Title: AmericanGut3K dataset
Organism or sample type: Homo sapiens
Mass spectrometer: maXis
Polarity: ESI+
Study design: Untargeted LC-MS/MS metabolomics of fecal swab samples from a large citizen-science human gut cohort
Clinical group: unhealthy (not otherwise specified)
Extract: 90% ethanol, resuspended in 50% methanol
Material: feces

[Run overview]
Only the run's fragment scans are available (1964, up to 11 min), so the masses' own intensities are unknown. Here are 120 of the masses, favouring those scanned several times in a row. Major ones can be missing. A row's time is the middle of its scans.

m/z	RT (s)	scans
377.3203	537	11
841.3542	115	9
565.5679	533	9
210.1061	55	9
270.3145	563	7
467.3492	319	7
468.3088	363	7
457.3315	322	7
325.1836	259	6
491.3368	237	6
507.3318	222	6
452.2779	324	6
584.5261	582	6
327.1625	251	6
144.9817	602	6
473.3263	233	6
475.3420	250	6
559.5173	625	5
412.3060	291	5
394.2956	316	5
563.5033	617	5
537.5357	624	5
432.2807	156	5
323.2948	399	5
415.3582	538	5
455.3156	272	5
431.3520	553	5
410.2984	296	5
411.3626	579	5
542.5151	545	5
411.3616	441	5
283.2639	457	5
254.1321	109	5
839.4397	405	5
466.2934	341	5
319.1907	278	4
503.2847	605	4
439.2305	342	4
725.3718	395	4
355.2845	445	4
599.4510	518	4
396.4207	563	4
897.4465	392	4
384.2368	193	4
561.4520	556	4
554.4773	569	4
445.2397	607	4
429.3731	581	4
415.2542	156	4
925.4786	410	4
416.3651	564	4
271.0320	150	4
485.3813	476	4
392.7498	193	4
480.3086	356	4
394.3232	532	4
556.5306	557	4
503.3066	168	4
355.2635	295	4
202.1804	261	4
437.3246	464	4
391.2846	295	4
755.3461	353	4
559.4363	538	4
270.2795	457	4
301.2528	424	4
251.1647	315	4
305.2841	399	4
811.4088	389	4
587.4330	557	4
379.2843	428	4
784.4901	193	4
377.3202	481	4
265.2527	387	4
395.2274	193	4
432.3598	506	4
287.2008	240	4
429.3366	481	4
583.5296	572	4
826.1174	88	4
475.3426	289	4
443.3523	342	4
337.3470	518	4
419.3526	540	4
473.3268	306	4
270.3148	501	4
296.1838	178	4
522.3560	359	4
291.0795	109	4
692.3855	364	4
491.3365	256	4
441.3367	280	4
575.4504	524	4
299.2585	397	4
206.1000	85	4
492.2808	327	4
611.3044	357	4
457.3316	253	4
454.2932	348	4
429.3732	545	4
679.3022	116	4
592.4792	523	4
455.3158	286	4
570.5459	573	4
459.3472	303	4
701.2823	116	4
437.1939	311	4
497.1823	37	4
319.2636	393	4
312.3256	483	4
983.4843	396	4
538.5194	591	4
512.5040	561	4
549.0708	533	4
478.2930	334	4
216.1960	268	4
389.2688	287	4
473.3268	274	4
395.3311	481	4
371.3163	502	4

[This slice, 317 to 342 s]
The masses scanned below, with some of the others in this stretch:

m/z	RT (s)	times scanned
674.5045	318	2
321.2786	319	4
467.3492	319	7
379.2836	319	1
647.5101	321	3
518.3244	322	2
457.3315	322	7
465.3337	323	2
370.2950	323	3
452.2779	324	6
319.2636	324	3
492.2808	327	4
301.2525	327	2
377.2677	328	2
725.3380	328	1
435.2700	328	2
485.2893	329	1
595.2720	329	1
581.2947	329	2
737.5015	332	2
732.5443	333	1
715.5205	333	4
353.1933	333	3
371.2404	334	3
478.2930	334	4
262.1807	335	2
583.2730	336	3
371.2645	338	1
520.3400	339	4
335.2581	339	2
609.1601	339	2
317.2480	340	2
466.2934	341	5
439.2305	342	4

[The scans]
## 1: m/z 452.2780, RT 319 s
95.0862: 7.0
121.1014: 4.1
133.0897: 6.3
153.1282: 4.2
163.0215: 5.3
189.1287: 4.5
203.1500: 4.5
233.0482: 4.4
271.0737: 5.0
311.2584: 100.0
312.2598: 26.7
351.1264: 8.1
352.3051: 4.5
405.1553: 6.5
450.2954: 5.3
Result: [M+H]+ of LPE 16:1, C21H42NO7P (rule-based lipid annotation).
Assigned peaks:
95.0862 C7H11+
121.1014 C9H13+
153.1282 C10H17O+
311.2584 C19H35O3+ (loss of C2H8NO4P)

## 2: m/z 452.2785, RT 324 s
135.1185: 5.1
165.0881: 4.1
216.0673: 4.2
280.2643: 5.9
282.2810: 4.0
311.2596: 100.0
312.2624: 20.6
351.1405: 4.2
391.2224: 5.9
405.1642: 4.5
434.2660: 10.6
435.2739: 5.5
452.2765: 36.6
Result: Lipid: LPE 16:1 (C21H42NO7P, [M+H]+).
Assigned peaks:
280.2643 C18H34NO+ (loss of C3H9O6P)
311.2596 C19H35O3+ (loss of C2H8NO4P)
391.2224 C19H36O6P+ (loss of C2H7NO)
434.2660 C21H41NO6P+ (loss of H2O)
452.2765 C21H43NO7P+ precursor

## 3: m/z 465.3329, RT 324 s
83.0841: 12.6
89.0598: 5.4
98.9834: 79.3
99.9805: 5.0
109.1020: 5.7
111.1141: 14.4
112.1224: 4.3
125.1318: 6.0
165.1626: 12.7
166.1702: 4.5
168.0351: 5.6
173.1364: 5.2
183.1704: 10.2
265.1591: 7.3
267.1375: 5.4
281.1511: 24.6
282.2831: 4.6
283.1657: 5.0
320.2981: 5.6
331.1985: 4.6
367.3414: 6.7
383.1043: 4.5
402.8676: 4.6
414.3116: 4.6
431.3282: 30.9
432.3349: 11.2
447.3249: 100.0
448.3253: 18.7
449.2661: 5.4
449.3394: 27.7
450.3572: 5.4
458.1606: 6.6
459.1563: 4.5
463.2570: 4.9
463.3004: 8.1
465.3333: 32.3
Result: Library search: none. Ranked ion formulas (unconfirmed): C24H50O6P+ 0.81. If right, neutral C24H49O6P, [M+H]+. If C24H50O6P+: assigned ions: 447.3249 C24H48O5P+, 283.1657 C12H28O5P+, 281.1511 C12H26O5P+, 125.1318 C9H17+, 109.1020 C8H13+, 98.9834 H4O4P+.

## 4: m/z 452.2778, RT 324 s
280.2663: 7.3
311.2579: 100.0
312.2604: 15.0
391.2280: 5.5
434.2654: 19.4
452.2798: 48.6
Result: lysophosphatidylethanolamine; LPE 16:1; C21H42NO7P; [M+H]+.
Assigned peaks:
311.2579 C19H35O3+ (loss of C2H8NO4P)
434.2654 C21H41NO6P+ (loss of H2O)
452.2798 C21H43NO7P+ precursor

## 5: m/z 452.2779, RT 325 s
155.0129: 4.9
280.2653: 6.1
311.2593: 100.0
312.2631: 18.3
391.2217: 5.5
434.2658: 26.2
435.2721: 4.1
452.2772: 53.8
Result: Level 3: LPE 16:1 | C21H42NO7P | [M+H]+.
Assigned peaks:
311.2593 C19H35O3+ (loss of C2H8NO4P)
434.2658 C21H41NO6P+ (loss of H2O)
452.2772 C21H43NO7P+ precursor

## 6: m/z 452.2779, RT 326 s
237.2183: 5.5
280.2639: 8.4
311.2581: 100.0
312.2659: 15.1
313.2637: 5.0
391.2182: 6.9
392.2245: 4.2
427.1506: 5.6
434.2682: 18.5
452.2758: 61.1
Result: LPE 16:1, C21H42NO7P, [M+H]+; lysophosphatidylethanolamine by its class-specific fragments. Double-bond position and branching are not determined.
Assigned peaks:
280.2639 C18H34NO+ (loss of C3H9O6P)
311.2581 C19H35O3+ (loss of C2H8NO4P)
434.2682 C21H41NO6P+ (loss of H2O)
452.2758 C21H43NO7P+ precursor

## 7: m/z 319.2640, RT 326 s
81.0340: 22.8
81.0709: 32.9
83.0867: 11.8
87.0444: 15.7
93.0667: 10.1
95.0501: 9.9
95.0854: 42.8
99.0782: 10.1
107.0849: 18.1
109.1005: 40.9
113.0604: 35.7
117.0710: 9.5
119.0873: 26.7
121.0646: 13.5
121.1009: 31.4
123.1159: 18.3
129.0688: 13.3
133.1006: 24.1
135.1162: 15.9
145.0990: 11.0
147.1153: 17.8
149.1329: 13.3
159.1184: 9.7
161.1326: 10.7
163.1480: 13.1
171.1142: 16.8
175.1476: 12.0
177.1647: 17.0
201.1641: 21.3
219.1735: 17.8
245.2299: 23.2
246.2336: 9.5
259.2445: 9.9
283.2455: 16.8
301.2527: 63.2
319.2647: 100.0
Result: The ion is C21H35O2+.
Assigned peaks:
81.0340 C5H5O+
81.0709 C6H9+
87.0444 C4H7O2+
95.0501 C6H7O+
95.0854 C7H11+
107.0849 C8H11+
109.1005 C8H13+
113.0604 C6H9O2+
121.0646 C8H9O+ (loss of C13H26O)
121.1009 C9H13+ (loss of C12H22O2)
123.1159 C9H15+ (loss of C12H20O2)
129.0688 C10H9+
133.1006 C10H13+ (loss of C11H22O2)
135.1162 C10H15+ (loss of C11H20O2)
149.1329 C11H17+ (loss of C10H18O2)
161.1326 C12H17+ (loss of C9H18O2)
163.1480 C12H19+ (loss of C9H16O2)
175.1476 C13H19+ (loss of C8H16O2)
177.1647 C13H21+ (loss of C8H14O2)
201.1641 C15H21+ (loss of C6H14O2)
219.1735 C15H23O+ (loss of C6H12O)
301.2527 C21H33O+ (loss of H2O)
319.2647 C21H35O2+ precursor

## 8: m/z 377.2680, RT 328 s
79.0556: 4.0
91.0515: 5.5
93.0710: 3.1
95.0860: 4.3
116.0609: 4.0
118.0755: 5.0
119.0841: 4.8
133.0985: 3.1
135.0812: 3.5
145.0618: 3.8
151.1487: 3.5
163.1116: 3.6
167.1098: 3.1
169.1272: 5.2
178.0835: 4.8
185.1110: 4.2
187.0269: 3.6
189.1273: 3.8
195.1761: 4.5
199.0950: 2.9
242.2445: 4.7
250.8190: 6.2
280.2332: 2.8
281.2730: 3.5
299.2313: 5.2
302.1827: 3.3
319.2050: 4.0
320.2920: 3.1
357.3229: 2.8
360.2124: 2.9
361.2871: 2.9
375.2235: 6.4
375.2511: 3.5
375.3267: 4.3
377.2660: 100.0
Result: Ion formula probably C23H37O4+.

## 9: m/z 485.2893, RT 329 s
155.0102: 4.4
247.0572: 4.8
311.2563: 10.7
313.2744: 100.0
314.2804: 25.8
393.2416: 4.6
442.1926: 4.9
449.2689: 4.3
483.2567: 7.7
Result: Tentative: LPG 16:0 (C22H45O9P, [M+H]+).
Assigned peaks:
155.0102 C3H8O5P+
247.0572 C6H16O8P+
313.2744 C19H37O3+ (loss of C3H9O6P)
393.2416 C19H38O6P+ (loss of C3H8O3)
449.2689 C22H42O7P+ (loss of 2 H2O)

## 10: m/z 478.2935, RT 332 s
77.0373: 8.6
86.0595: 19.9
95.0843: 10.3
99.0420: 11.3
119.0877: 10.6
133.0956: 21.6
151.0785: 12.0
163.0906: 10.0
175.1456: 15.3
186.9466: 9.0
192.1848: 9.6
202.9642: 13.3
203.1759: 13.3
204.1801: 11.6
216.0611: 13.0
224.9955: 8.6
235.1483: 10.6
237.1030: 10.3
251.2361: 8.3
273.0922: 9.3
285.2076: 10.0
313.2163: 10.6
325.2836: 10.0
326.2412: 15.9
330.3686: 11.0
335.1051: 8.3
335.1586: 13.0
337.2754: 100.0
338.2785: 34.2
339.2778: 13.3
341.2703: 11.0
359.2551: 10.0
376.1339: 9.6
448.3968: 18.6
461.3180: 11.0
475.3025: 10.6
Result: lysophosphatidylethanolamine; LPE 18:2; C23H44NO7P; [M+H]+.
Assigned peaks:
86.0595 C4H8NO+
235.1483 C18H19+
251.2361 C17H31O+
285.2076 C16H29O4+ (loss of C7H16NO3P)
313.2163 C21H29O2+
337.2754 C21H37O3+ (loss of C2H8NO4P)
341.2703 C20H37O4+ (loss of C3H8NO3P)

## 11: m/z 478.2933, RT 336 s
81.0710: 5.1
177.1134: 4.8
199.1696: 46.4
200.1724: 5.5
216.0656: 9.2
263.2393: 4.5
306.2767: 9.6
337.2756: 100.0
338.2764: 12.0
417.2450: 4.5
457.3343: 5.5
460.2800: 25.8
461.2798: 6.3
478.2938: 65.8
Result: lysophosphatidylethanolamine; LPE 18:2; C23H44NO7P; [M+H]+.
Assigned peaks:
199.1696 C12H23O2+
216.0656 C12H10NO3+
337.2756 C21H37O3+ (loss of C2H8NO4P)
460.2800 C23H43NO6P+ (loss of H2O)
478.2938 C23H45NO7P+ precursor

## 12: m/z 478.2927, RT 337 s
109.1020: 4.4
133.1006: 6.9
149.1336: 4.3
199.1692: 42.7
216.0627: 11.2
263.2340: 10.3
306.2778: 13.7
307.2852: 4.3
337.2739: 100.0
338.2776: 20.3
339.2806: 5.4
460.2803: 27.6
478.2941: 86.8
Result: Lipid: LPE 18:2 (C23H44NO7P, [M+H]+).
Assigned peaks:
109.1020 C8H13+
133.1006 C10H13+
199.1692 C12H23O2+
216.0627 C5H15NO6P+
306.2778 C20H36NO+ (loss of C3H9O6P)
337.2739 C21H37O3+ (loss of C2H8NO4P)
460.2803 C23H43NO6P+ (loss of H2O)
478.2941 C23H45NO7P+ precursor

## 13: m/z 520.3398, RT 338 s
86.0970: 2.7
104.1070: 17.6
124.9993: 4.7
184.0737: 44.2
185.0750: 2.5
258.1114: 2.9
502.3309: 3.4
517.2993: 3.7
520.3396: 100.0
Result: LPC 18:2, C26H50NO7P, [M+H]+; lysophosphatidylcholine by its class-specific fragments. Double-bond position and branching are not determined.
Assigned peaks:
86.0970 C5H12N+
104.1070 C5H14NO+
124.9993 C2H6O4P+
184.0737 C5H15NO4P+
502.3309 C26H49NO6P+ (loss of H2O)
520.3396 C26H51NO7P+ precursor

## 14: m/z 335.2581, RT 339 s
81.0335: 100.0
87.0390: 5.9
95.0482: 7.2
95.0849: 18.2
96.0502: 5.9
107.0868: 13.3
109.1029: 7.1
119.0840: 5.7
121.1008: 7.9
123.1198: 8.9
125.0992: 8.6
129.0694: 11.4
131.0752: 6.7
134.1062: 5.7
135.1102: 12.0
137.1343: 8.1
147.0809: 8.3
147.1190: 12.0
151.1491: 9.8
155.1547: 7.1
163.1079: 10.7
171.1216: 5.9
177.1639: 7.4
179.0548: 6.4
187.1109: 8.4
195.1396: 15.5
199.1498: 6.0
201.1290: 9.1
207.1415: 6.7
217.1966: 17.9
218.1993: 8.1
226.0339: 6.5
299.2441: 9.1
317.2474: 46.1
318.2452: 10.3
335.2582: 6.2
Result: The ion is C21H35O3+.
Assigned peaks:
81.0335 C5H5O+
95.0482 C6H7O+
95.0849 C7H11+
121.1008 C9H13+
129.0694 C10H9+
147.0809 C10H11O+ (loss of C11H24O2)
151.1491 C11H19+ (loss of C10H16O3)
177.1639 C13H21+ (loss of C8H14O3)
317.2474 C21H33O2+ (loss of H2O)
335.2582 C21H35O3+ precursor

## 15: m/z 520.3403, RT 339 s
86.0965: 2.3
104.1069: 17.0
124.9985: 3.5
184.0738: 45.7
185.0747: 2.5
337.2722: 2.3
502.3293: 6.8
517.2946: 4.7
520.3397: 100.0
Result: Level 3: LPC 18:2 | C26H50NO7P | [M+H]+.
Assigned peaks:
86.0965 C5H12N+
104.1069 C5H14NO+
184.0738 C5H15NO4P+
337.2722 C21H37O3+ (loss of C5H14NO4P)
502.3293 C26H49NO6P+ (loss of H2O)
520.3397 C26H51NO7P+ precursor

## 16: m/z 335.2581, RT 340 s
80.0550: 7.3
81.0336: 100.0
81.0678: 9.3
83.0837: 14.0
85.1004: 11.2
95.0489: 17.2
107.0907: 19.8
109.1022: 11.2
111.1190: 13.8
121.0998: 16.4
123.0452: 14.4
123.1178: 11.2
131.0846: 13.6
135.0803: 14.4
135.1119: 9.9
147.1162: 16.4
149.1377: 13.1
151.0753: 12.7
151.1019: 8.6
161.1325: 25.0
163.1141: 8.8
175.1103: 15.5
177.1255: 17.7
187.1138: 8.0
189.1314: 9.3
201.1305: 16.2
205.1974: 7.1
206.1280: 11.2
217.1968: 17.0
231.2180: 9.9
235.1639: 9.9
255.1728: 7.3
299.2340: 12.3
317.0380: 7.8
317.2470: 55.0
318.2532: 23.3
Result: The ion is C21H35O3+. A better scan would help confirm this.
Assigned peaks:
81.0336 C5H5O+
85.1004 C6H13+
95.0489 C6H7O+
109.1022 C8H13+
123.1178 C9H15+
131.0846 C10H11+
135.0803 C9H11O+
147.1162 C11H15+ (loss of C10H20O3)
151.0753 C9H11O2+ (loss of C12H24O)
161.1325 C12H17+ (loss of C9H18O3)
255.1728 C18H23O+
317.2470 C21H33O2+ (loss of H2O)

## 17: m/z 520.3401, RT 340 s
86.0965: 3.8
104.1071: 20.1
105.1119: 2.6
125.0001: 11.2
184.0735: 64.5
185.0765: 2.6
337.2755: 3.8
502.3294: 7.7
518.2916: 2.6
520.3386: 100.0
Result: Lipid: LPC 18:2 (C26H50NO7P, [M+H]+).
Assigned peaks:
86.0965 C5H12N+
104.1071 C5H14NO+
125.0001 C2H6O4P+
184.0735 C5H15NO4P+
337.2755 C21H37O3+ (loss of C5H14NO4P)
502.3294 C26H49NO6P+ (loss of H2O)
520.3386 C26H51NO7P+ precursor

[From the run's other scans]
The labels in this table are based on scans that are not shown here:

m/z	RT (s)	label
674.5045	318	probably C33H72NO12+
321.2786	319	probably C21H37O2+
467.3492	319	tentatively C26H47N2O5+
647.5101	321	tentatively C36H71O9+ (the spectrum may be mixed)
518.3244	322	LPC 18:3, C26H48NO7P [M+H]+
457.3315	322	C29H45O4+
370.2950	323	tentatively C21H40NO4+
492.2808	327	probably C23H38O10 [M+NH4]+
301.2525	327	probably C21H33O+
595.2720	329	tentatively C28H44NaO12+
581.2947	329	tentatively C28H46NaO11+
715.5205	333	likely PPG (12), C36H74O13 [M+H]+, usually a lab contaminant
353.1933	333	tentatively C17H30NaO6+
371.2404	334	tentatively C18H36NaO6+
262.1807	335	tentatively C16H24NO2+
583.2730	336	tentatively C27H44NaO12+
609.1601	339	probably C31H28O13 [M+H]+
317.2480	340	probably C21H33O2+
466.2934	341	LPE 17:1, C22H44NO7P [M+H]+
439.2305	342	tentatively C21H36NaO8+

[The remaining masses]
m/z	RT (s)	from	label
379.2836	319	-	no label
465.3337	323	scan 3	no label
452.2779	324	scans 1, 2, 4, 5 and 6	LPE 16:1, C21H42NO7P [M+H]+
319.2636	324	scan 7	C21H35O2+
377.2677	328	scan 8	tentatively C23H37O4+
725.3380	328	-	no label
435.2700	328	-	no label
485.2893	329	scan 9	tentatively LPG 16:0 or an isomer, C22H45O9P [M+H]+
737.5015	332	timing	probably [M+Na]+ of the molecule that gives 715.5205 (likely PPG (12)), usually a lab contaminant
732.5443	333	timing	probably [M+NH4]+ of the molecule that gives 715.5205 (likely PPG (12)), usually a lab contaminant
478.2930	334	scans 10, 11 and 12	LPE 18:2, C23H44NO7P [M+H]+
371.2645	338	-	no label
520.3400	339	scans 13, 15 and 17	LPC 18:2, C26H50NO7P [M+H]+
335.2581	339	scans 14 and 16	C21H35O3+

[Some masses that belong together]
- At 333 s, 3 masses probably come from one molecule, likely PPG (12) (C36H74O13), usually a lab contaminant: 715.5205 [M+H]+, 737.5015 [M+Na]+ and 732.5443 [M+NH4]+.